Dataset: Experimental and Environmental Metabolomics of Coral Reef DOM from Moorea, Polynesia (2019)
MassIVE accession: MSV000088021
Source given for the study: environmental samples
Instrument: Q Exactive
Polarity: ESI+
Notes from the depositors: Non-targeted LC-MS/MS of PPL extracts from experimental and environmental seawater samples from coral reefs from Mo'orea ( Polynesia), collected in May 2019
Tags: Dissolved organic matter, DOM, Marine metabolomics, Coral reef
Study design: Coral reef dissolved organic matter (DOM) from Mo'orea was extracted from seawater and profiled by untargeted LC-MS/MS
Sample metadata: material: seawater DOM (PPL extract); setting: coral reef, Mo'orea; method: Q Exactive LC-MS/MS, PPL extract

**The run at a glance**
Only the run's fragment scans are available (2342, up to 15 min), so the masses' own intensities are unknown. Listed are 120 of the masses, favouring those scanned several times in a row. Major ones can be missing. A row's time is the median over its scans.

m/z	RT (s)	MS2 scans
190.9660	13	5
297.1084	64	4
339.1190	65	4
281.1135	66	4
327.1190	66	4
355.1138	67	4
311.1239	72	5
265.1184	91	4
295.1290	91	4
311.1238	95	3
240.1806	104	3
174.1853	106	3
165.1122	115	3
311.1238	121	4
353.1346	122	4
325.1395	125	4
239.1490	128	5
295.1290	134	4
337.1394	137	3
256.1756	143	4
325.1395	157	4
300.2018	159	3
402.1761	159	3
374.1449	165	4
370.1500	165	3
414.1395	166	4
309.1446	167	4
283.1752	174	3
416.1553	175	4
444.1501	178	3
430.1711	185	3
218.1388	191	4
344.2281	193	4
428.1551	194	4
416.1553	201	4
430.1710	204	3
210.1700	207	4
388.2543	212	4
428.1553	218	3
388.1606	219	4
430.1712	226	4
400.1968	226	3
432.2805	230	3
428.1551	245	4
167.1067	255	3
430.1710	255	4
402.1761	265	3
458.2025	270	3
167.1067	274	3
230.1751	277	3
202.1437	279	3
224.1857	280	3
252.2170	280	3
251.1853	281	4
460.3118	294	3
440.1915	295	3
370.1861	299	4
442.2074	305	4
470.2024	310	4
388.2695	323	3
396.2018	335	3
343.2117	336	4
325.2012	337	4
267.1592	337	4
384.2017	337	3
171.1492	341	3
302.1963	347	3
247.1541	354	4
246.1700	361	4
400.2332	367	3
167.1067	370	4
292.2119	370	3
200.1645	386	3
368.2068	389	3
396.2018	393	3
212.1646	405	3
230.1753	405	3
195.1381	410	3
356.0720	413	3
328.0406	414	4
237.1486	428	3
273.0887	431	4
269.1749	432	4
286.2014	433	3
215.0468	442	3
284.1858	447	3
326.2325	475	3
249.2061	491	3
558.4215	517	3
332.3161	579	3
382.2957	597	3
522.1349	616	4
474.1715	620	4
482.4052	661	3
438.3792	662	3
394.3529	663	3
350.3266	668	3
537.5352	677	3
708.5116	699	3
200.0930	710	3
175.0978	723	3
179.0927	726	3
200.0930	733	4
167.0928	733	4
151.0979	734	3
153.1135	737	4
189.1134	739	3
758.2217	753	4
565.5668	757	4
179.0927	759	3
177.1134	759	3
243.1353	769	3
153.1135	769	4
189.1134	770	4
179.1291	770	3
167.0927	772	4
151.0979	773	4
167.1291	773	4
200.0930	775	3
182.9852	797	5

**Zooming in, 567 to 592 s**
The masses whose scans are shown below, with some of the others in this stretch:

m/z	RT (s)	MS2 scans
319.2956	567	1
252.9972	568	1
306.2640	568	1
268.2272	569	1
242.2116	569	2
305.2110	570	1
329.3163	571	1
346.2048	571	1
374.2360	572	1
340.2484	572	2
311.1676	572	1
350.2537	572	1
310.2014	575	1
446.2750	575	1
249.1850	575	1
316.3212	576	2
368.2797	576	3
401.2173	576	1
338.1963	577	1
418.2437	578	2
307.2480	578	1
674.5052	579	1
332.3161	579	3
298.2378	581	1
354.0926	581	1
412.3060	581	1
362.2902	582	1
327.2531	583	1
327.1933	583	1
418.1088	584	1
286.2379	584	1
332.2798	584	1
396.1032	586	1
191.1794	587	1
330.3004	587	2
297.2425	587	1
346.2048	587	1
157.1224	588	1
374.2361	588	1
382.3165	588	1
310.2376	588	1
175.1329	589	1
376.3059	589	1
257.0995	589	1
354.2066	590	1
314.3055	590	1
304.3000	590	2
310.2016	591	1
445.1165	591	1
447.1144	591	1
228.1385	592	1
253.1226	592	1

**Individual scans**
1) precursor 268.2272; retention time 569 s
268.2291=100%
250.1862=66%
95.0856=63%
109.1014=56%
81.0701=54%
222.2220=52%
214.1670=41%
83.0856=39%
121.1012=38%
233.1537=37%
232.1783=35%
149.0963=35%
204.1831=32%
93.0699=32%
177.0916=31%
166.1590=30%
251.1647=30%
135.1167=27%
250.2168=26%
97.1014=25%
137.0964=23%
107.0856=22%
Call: The ion is C16H30NO2+. Confidence 0.98.
Peaks:
- 81.0701 C6H9+
- 83.0856 C6H11+
- 93.0699 C7H9+
- 95.0856 C7H11+
- 97.1014 C7H13+
- 107.0856 C8H11+
- 109.1014 C8H13+
- 121.1012 C9H13+
- 135.1167 C10H15+
- 137.0964 C9H13O+
- 166.1590 C11H20N+
- 222.2220 C15H28N+
- 250.2168 C16H28NO+
- 268.2291 precursor

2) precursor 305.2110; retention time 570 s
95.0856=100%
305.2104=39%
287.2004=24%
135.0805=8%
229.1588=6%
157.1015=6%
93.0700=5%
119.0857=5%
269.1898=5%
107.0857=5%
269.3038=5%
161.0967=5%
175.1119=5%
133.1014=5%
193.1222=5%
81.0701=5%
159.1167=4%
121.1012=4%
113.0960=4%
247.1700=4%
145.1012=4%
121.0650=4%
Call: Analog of Isopetasol (CC(C)=C1CC2(C)C(=CC1=O)CCC(O)C2C); mass difference +70.0419, +C4H6O. (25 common, 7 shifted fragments) Likely C19H28O3, observed as [M+H]+. The scaffold is a hypothesis.
Peaks:
- 81.0701 C6H9+
- 93.0700 C7H9+
- 95.0856 C7H11+
- 107.0857 C8H11+
- 113.0960 C7H13O+
- 119.0857 C9H11+
- 121.0650 C8H9O+
- 121.1012 C9H13+
- 133.1014 C10H13+
- 135.0805 C9H11O+
- 145.1012 C11H13+
- 157.1015 C12H13+
- 159.1167 C12H15+
- 161.0967 C11H13O+
- 175.1119 C12H15O+
- 193.1222 C12H17O2+
- 229.1588 C16H21O+
- 269.1898 C19H25O+
- 287.2004 C19H27O2+
- 305.2104 precursor

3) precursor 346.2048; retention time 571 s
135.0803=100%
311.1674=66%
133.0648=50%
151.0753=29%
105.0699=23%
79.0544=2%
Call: C17H32NO4S+; most likely C17H28O4S as [M+NH4]+. No structure assigned. Confidence 0.87.
Peaks:
- 105.0699 C8H9+
- 133.0648 C9H9O+
- 135.0803 C9H11O+
- 151.0753 C9H11O2+
- 311.1674 C17H27O3S+

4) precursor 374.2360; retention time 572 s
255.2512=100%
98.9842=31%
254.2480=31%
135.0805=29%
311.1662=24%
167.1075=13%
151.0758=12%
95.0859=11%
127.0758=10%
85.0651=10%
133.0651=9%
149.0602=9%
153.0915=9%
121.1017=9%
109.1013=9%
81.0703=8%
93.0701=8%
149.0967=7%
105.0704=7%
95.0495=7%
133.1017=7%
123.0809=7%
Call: Fragments with one fitting formula: 153.0915 C9H13O2+, 151.0758 C9H11O2+, 149.0967 C10H13O+, 135.0805 C9H11O+, 133.1017 C10H13+, 127.0758 C7H11O2+, 123.0809 C8H11O+, 121.1017 C9H13+, 109.1013 C8H13+, 105.0704 C8H9+, 95.0859 C7H11+, 95.0495 C6H7O+, 93.0701 C7H9+, 85.0651 C5H9O+, 81.0703 C6H9+. No formula scored well. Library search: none.

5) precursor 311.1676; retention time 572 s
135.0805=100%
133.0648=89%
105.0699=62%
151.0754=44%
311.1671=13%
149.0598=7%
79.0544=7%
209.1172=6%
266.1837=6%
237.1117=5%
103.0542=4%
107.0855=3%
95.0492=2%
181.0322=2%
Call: Elutes with scan 3, and the two masses fit one molecule, C17H28O4S, as [M+NH4]+ there and [M+H-H2O]+ here. Going by this scan only: Formula candidates: C17H27O3S+, score 0.81. If C17H27O3S+: fragment formulas: 209.1172 C12H17O3+, 151.0754 C9H11O2+, 149.0598 C9H9O2+, 135.0805 C9H11O+, 133.0648 C9H9O+, 105.0699 C8H9+, 103.0542 C8H7+, 79.0544 C6H7+. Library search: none.

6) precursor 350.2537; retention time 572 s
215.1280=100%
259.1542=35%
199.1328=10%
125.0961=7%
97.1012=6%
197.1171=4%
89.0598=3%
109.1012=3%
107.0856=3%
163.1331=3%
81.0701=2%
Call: The ion is C17H36NO6+. Some main peaks are unassigned, so the spectrum may be mixed.

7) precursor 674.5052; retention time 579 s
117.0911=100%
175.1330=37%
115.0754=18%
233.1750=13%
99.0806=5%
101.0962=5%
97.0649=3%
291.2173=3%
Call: Likely PPG (11), CC(O)COC(C)COC(C)COC(C)COC(C)COC(C)COC(C)COC(C)COC(C)COC(C)COC(C)CO (C33H68O12, [M+NH4]+). Confidence 0.71.
Chance of each structure for C33H68O12 [M+NH4]+:
- PPG (11), CC(O)COC(C)COC(C)COC(C)COC(C)COC(C)COC(C)COC(C)COC(C)COC(C)COC(C)CO 0.71
- none of these 0.29
Peaks:
- 99.0806 C6H11O+
- 101.0962 C6H13O+
- 115.0754 C6H11O2+
- 117.0911 C6H13O2+
- 175.1330 C9H19O3+
- 233.1750 C12H25O4+

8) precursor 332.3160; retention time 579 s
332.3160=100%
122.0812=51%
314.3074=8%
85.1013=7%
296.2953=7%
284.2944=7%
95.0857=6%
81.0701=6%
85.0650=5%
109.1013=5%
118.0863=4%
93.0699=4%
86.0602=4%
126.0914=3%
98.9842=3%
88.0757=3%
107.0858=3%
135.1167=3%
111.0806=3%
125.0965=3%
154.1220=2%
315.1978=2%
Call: Best ion formula, uncertain: C19H42NO3+. Confidence 0.60.
Peaks:
- 81.0701 C6H9+
- 85.0650 C5H9O+
- 85.1013 C6H13+
- 86.0602 C4H8NO+
- 88.0757 C4H10NO+
- 93.0699 C7H9+
- 95.0857 C7H11+
- 107.0858 C8H11+
- 109.1013 C8H13+
- 111.0806 C7H11O+
- 118.0863 C5H12NO2+
- 122.0812 C4H12NO3+
- 125.0965 C8H13O+
- 126.0914 C7H12NO+
- 135.1167 C10H15+
- 154.1220 C9H16NO+
- 284.2944 C18H38NO+
- 296.2953 C19H38NO+
- 332.3160 precursor

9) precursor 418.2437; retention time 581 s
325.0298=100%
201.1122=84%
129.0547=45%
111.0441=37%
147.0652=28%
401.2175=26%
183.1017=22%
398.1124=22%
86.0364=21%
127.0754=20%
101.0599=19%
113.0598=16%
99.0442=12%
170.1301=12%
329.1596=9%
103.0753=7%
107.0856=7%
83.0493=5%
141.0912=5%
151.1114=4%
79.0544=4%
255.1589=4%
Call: The ion is C20H36NO8+. Confidence 0.98.
Peaks:
- 83.0493 C5H7O+
- 99.0442 C5H7O2+
- 101.0599 C5H9O2+
- 103.0753 C5H11O2+
- 107.0856 C8H11+
- 111.0441 C6H7O2+
- 113.0598 C6H9O2+
- 127.0754 C7H11O2+
- 129.0547 C6H9O3+
- 141.0912 C8H13O2+
- 147.0652 C6H11O4+
- 183.1017 C10H15O3+
- 201.1122 C10H17O4+
- 329.1596 C16H25O7+
- 401.2175 C20H33O8+

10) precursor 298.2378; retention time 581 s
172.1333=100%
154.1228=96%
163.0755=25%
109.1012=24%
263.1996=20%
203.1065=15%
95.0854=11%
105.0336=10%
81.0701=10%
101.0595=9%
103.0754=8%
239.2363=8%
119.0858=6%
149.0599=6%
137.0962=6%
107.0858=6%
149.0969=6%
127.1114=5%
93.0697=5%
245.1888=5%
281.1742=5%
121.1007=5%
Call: C17H32NO3+; most likely C17H31NO3 as [M+H]+. No structure assigned. Confidence 0.85.
Chance of each structure for C17H31NO3 [M+H]+:
- 2-[1-[(octanoylamino)methyl]cyclohexyl]acetic acid, CCCCCCCC(=O)NCC1(CC(=O)O)CCCCC1 0.18
- none of these 0.82
Peaks:
- 81.0701 C6H9+
- 93.0697 C7H9+
- 95.0854 C7H11+
- 101.0595 C5H9O2+
- 103.0754 C5H11O2+
- 105.0336 C7H5O+
- 107.0858 C8H11+
- 109.1012 C8H13+
- 119.0858 C9H11+
- 121.1007 C9H13+
- 127.1114 C8H15O+
- 137.0962 C9H13O+
- 149.0599 C9H9O2+
- 149.0969 C10H13O+
- 154.1228 C9H16NO+
- 163.0755 C10H11O2+
- 172.1333 C9H18NO2+
- 239.2363 C16H31O+

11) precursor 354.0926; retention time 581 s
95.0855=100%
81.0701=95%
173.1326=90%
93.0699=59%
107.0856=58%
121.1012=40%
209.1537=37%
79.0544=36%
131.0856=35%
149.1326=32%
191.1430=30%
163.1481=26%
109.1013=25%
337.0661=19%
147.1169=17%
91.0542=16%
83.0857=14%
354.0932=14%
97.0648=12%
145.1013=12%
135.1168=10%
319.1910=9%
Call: Neutral losses: NH3 to 337.0661. Fragments with one fitting formula: 149.1326 C11H17+, 147.1169 C11H15+, 145.1013 C11H13+, 135.1168 C10H15+, 131.0856 C10H11+, 121.1012 C9H13+, 109.1013 C8H13+, 107.0856 C8H11+, 97.0648 C6H9O+, 95.0855 C7H11+, 93.0699 C7H9+, 91.0542 C7H7+, 83.0857 C6H11+, 81.0701 C6H9+, 79.0544 C6H7+. Formula candidates: C17H21ClNO3S+, score 0.42. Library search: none.

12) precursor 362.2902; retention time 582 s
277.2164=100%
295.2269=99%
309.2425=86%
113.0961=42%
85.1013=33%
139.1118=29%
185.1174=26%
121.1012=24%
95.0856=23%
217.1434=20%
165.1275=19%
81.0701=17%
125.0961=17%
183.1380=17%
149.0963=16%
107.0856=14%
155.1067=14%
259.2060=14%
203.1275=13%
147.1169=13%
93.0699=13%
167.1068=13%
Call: A weak lead: FA 18:1;O3 methyl ester, C19H36O5, [M+NH4]+. Confidence 0.56.
Peaks:
- 81.0701 C6H9+
- 85.1013 C6H13+
- 93.0699 C7H9+
- 95.0856 C7H11+
- 107.0856 C8H11+
- 113.0961 C7H13O+
- 121.1012 C9H13+
- 125.0961 C8H13O+
- 139.1118 C9H15O+
- 147.1169 C11H15+
- 149.0963 C10H13O+
- 155.1067 C9H15O2+
- 165.1275 C11H17O+
- 167.1068 C10H15O2+
- 183.1380 C11H19O2+
- 185.1174 C10H17O3+
- 203.1275 C10H19O4+
- 217.1434 C11H21O4+
- 259.2060 C18H27O+
- 277.2164 C18H29O2+
- 295.2269 C18H31O3+
- 309.2425 C19H33O3+

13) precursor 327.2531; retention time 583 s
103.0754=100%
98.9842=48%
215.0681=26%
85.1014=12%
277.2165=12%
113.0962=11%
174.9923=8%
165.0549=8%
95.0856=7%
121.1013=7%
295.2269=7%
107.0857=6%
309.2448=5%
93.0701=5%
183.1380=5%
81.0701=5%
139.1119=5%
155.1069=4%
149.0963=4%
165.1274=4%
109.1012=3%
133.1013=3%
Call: C19H35O4+; most likely C19H34O4 as [M+H]+. No structure assigned. Confidence 0.81.
Peaks:
- 81.0701 C6H9+
- 85.1014 C6H13+
- 93.0701 C7H9+
- 95.0856 C7H11+
- 103.0754 C5H11O2+
- 107.0857 C8H11+
- 113.0962 C7H13O+
- 121.1013 C9H13+
- 139.1119 C9H15O+
- 183.1380 C11H19O2+
- 277.2165 C18H29O2+
- 295.2269 C18H31O3+

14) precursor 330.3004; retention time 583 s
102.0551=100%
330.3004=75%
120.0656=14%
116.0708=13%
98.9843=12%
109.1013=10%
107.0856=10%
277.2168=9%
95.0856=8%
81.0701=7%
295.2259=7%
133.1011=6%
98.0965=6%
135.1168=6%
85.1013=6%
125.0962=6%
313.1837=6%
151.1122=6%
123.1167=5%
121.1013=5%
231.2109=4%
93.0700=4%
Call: Tentatively CCCCCCCCCCCCCCCNC(C(=O)O)C(C)O or a related isomer (C19H39NO3, [M+H]+). Confidence 0.52.
Peaks:
- 81.0701 C6H9+
- 85.1013 C6H13+
- 95.0856 C7H11+
- 98.0965 C6H12N+
- 102.0551 C4H8NO2+
- 107.0856 C8H11+
- 109.1013 C8H13+
- 116.0708 C5H10NO2+
- 120.0656 C4H10NO3+
- 121.1013 C9H13+
- 123.1167 C9H15+
- 125.0962 C8H13O+
- 133.1011 C10H13+
- 135.1168 C10H15+
- 151.1122 C10H15O+
- 231.2109 C17H27+
- 330.3004 precursor

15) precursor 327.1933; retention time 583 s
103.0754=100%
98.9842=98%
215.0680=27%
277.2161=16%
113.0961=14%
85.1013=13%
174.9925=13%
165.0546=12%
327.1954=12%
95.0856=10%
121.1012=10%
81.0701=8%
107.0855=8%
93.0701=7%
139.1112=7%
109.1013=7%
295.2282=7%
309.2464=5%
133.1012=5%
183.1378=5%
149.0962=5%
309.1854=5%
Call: Best ion formula, uncertain: C14H32O6P+. Confidence 0.75.
Peaks:
- 81.0701 C6H9+
- 85.1013 C6H13+
- 93.0701 C7H9+
- 95.0856 C7H11+
- 98.9842 H4O4P+
- 103.0754 C5H11O2+
- 107.0855 C8H11+
- 109.1013 C8H13+
- 113.0961 C7H13O+
- 121.1012 C9H13+
- 133.1012 C10H13+
- 139.1112 C9H15O+
- 149.0962 C10H13O+
- 183.1378 C11H19O2+
- 215.0680 C6H16O6P+
- 327.1954 precursor

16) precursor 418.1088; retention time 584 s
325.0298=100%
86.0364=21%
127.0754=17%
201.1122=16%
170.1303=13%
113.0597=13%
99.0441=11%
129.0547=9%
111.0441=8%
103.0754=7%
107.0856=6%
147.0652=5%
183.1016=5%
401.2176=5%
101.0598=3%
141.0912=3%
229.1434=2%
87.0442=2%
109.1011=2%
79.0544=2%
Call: Fragments with one fitting formula: 129.0547 C6H9O3+, 127.0754 C7H11O2+, 113.0597 C6H9O2+, 111.0441 C6H7O2+, 107.0856 C8H11+, 103.0754 C5H11O2+, 99.0441 C5H7O2+. Formula candidates: C15H20N3O11+, score 0.40. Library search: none.

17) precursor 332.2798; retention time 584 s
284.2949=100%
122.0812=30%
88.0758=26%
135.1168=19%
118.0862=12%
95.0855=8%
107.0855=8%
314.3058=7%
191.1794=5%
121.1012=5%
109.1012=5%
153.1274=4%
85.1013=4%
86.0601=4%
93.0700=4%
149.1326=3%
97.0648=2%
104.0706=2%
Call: Best ion formula, uncertain: C18H38NO4+.

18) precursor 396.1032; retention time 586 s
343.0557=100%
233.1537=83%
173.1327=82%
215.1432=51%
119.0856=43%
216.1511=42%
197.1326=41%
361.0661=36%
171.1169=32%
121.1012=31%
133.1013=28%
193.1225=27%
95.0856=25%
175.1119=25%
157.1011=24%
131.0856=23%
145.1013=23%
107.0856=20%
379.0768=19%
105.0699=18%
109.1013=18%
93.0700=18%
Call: Neutral losses: NH3 to 379.0768, H2O + NH3 to 361.0661. Fragments with one fitting formula: 173.1327 C13H17+, 171.1169 C13H15+, 157.1011 C12H13+, 145.1013 C11H13+, 133.1013 C10H13+, 131.0856 C10H11+, 121.1012 C9H13+, 119.0856 C9H11+, 109.1013 C8H13+, 107.0856 C8H11+, 105.0699 C8H9+, 95.0856 C7H11+, 93.0700 C7H9+. Formula candidates: C19H23ClNO4S+, score 0.20. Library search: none.

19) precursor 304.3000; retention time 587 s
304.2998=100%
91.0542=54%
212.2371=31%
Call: Benzododecinium, CCCCCCCCCCCC[N+](C)(C)Cc1ccccc1 or a close isomer (C21H38N, [M]+). Confidence 0.97.
Peaks:
- 91.0542 C7H7+
- 212.2371 C14H30N+
- 304.2998 precursor

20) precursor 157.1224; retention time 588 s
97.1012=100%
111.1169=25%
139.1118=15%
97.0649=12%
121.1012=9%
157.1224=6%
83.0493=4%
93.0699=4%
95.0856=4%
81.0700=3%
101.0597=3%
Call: C9H17O2+; most likely C9H16O2 as [M+H]+. No structure assigned. Confidence 0.98. Class: Lactones.
Chance of each structure for C9H16O2 [M+H]+:
- 3-Methyl-4-octanolide, CCCCC1OC(=O)CC1C 0.15
- 4,4-dimethyl-5-propan-2-yloxolan-2-one, CC(C)C1OC(=O)CC1(C)C 0.06
- 4-butyl-4-methyloxolan-2-one, CCCCC1(C)COC(=O)C1 0.05
- none of these 0.74
Peaks:
- 83.0493 C5H7O+
- 93.0699 C7H9+
- 97.0649 C6H9O+
- 97.1012 C7H13+
- 111.1169 C8H15+
- 121.1012 C9H13+
- 139.1118 C9H15O+
- 157.1224 precursor

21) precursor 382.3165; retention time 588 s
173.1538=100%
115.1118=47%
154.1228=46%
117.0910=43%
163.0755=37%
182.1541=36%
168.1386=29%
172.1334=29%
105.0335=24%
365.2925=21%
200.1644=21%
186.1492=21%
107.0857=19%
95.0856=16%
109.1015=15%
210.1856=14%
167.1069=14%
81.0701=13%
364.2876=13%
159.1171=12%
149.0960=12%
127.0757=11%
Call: Best ion formula, uncertain: C19H44NO6+. Confidence 0.88.
Peaks:
- 81.0701 C6H9+
- 95.0856 C7H11+
- 105.0335 C7H5O+
- 107.0857 C8H11+
- 109.1015 C8H13+
- 115.1118 C7H15O+
- 117.0910 C6H13O2+
- 127.0757 C7H11O2+
- 149.0960 C10H13O+
- 154.1228 C9H16NO+
- 159.1171 C12H15+
- 167.1069 C10H15O2+
- 168.1386 C10H18NO+
- 172.1334 C9H18NO2+
- 173.1538 C10H21O2+
- 182.1541 C11H20NO+
- 186.1492 C10H20NO2+
- 200.1644 C11H22NO2+
- 210.1856 C13H24NO+

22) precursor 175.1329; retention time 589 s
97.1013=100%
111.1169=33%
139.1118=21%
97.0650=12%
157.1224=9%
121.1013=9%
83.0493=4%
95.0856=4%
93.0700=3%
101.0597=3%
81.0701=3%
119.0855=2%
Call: C9H19O3+; most likely C9H18O3 as [M+H]+. No structure assigned. Confidence 0.96.
Chance of each structure for C9H18O3 [M+H]+:
- Nonanoic acid, 3-hydroxy-, (S)-, CCCCCCC(O)CC(=O)O 0.06
- 3-hydroxy-4-methyloctanoic acid, CCCCC(C)C(O)CC(=O)O 0.05
- none of these 0.89
Peaks:
- 83.0493 C5H7O+
- 97.0650 C6H9O+
- 97.1013 C7H13+
- 111.1169 C8H15+
- 121.1013 C9H13+
- 139.1118 C9H15O+
- 157.1224 C9H17O2+

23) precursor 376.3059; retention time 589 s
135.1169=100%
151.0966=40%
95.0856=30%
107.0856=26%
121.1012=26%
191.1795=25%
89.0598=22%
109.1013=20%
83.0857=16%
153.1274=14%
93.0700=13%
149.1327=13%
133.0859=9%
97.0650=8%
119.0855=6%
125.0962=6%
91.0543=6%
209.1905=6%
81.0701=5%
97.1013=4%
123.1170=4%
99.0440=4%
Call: C20H42NO5+; most likely C20H38O5 as [M+NH4]+. No structure assigned. Confidence 0.89.
Peaks:
- 81.0701 C6H9+
- 83.0857 C6H11+
- 91.0543 C7H7+
- 93.0700 C7H9+
- 95.0856 C7H11+
- 97.0650 C6H9O+
- 107.0856 C8H11+
- 109.1013 C8H13+
- 119.0855 C9H11+
- 121.1012 C9H13+
- 125.0962 C8H13O+
- 135.1169 C10H15+
- 149.1327 C11H17+
- 151.0966 C6H15O4+
- 153.1274 C10H17O+
- 191.1795 C14H23+

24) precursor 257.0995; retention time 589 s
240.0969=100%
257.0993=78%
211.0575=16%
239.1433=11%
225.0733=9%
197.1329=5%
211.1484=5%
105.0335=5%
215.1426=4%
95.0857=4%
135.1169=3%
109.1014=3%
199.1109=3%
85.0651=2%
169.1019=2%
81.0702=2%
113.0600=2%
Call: C16H17OS+; most likely C16H16OS as [M+H]+. No structure assigned. Confidence 0.89.
Chance of each structure for C16H16OS [M+H]+:
- 3-ethyl-8-methyl-6H-benzo[c]thiochromene 5-oxide, CCc1ccc2c(c1)S(=O)Cc1cc(C)ccc1-2 0.04
- 2,9,9-trimethylthioxanthene 10-oxide, Cc1ccc2c(c1)C(C)(C)c1ccccc1S2=O 0.03
- CCc1ccc2c(c1)S(=O)c1cc(CC)ccc1-2 (in silico) 0.03
- none of these 0.90
Peaks:
- 105.0335 C7H5O+
- 197.1329 C15H17+
- 211.0575 C14H11S+
- 225.0733 C15H13S+
- 240.0969 C16H16S+•
- 257.0993 precursor

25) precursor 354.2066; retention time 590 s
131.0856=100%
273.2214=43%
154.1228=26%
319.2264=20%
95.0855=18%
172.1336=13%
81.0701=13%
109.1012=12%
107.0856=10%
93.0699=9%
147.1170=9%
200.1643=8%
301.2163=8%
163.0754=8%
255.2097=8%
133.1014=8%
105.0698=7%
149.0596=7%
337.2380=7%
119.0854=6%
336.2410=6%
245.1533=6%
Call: Best ion formula, uncertain: C22H28NO3+. Another ion of the same compound would help confirm this. Confidence 0.61.
Peaks:
- 81.0701 C6H9+
- 93.0699 C7H9+
- 95.0855 C7H11+
- 105.0698 C8H9+
- 107.0856 C8H11+
- 109.1012 C8H13+
- 119.0854 C9H11+
- 131.0856 C10H11+
- 133.1014 C10H13+
- 147.1170 C11H15+
- 149.0596 C9H9O2+
- 154.1228 C9H16NO+
- 163.0754 C10H11O2+
- 172.1336 C9H18NO2+
- 200.1643 C11H22NO2+
- 245.1533 C16H21O2+

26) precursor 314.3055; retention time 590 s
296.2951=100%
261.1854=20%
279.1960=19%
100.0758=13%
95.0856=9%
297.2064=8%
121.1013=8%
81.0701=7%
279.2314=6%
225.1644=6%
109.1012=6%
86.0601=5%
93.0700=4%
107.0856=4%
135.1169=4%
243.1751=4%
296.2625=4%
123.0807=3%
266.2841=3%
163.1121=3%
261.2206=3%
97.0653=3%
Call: A weak lead: SPB 19:1;O2, C19H39NO2, [M+H]+. A better scan would help confirm this. Confidence 0.54.
Peaks:
- 81.0701 C6H9+
- 86.0601 C4H8NO+
- 93.0700 C7H9+
- 95.0856 C7H11+
- 100.0758 C5H10NO+
- 107.0856 C8H11+
- 109.1012 C8H13+
- 121.1013 C9H13+
- 296.2951 C19H38NO+

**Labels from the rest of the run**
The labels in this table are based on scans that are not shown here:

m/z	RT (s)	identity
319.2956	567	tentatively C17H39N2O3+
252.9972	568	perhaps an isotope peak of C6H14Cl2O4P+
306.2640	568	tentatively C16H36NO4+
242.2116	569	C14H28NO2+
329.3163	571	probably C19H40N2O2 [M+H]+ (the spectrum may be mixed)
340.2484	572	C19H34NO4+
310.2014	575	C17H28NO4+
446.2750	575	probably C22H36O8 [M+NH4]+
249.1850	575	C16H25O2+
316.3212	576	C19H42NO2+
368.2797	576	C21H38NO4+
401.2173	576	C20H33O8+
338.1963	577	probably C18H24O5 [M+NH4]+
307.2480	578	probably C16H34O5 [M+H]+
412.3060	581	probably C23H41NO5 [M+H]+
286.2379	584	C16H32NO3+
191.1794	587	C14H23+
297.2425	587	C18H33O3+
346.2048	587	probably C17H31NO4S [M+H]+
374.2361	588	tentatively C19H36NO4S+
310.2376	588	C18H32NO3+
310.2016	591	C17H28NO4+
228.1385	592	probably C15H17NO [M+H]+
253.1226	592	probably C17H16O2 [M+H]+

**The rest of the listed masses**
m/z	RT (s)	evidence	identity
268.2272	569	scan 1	C16H30NO2+
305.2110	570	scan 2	probably C19H28O3 [M+H]+
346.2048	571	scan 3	probably C17H28O4S [M+NH4]+
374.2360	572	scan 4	unlabelled
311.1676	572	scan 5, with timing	probably [M+H-H2O]+ of the molecule that gives 346.2048 (C17H28O4S)
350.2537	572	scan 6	probably C17H36NO6+ (the spectrum may be mixed)
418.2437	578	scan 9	C20H36NO8+
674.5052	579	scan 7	likely PPG (11), C33H68O12 [M+NH4]+, usually a lab contaminant
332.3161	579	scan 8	tentatively C19H42NO3+
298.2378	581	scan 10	probably C17H31NO3 [M+H]+
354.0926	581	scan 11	unlabelled
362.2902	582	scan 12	tentatively FA 18:1;O3 methyl ester, C19H36O5 [M+NH4]+
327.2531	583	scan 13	probably C19H34O4 [M+H]+
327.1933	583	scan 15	tentatively C14H32O6P+
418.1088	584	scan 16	unlabelled
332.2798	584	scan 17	tentatively C18H38NO4+
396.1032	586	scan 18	unlabelled
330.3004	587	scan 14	tentatively CCCCCCCCCCCCCCCNC(C(=O)O)C(C)O or an isomer, C19H39NO3 [M+H]+
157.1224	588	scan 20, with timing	probably [M+H-H2O]+ of the molecule that gives 175.1329 (C9H18O3)
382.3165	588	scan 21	tentatively C19H44NO6+
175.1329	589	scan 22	probably C9H18O3 [M+H]+
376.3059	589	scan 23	probably C20H38O5 [M+NH4]+
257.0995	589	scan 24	probably C16H16OS [M+H]+
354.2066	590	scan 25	tentatively C22H28NO3+
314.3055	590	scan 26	tentatively SPB 19:1;O2, C19H39NO2 [M+H]+
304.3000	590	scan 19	Benzododecinium or an isomer, C21H38N [M]+, usually a lab contaminant
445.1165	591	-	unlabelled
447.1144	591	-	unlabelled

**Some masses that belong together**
- At 571 s, 2 masses probably come from one molecule, C17H28O4S: 346.2048 [M+NH4]+ and 311.1676 [M+H-H2O]+.
- At 589 s, 2 masses probably come from one molecule, C9H18O3: 175.1329 [M+H]+ and 157.1224 [M+H-H2O]+.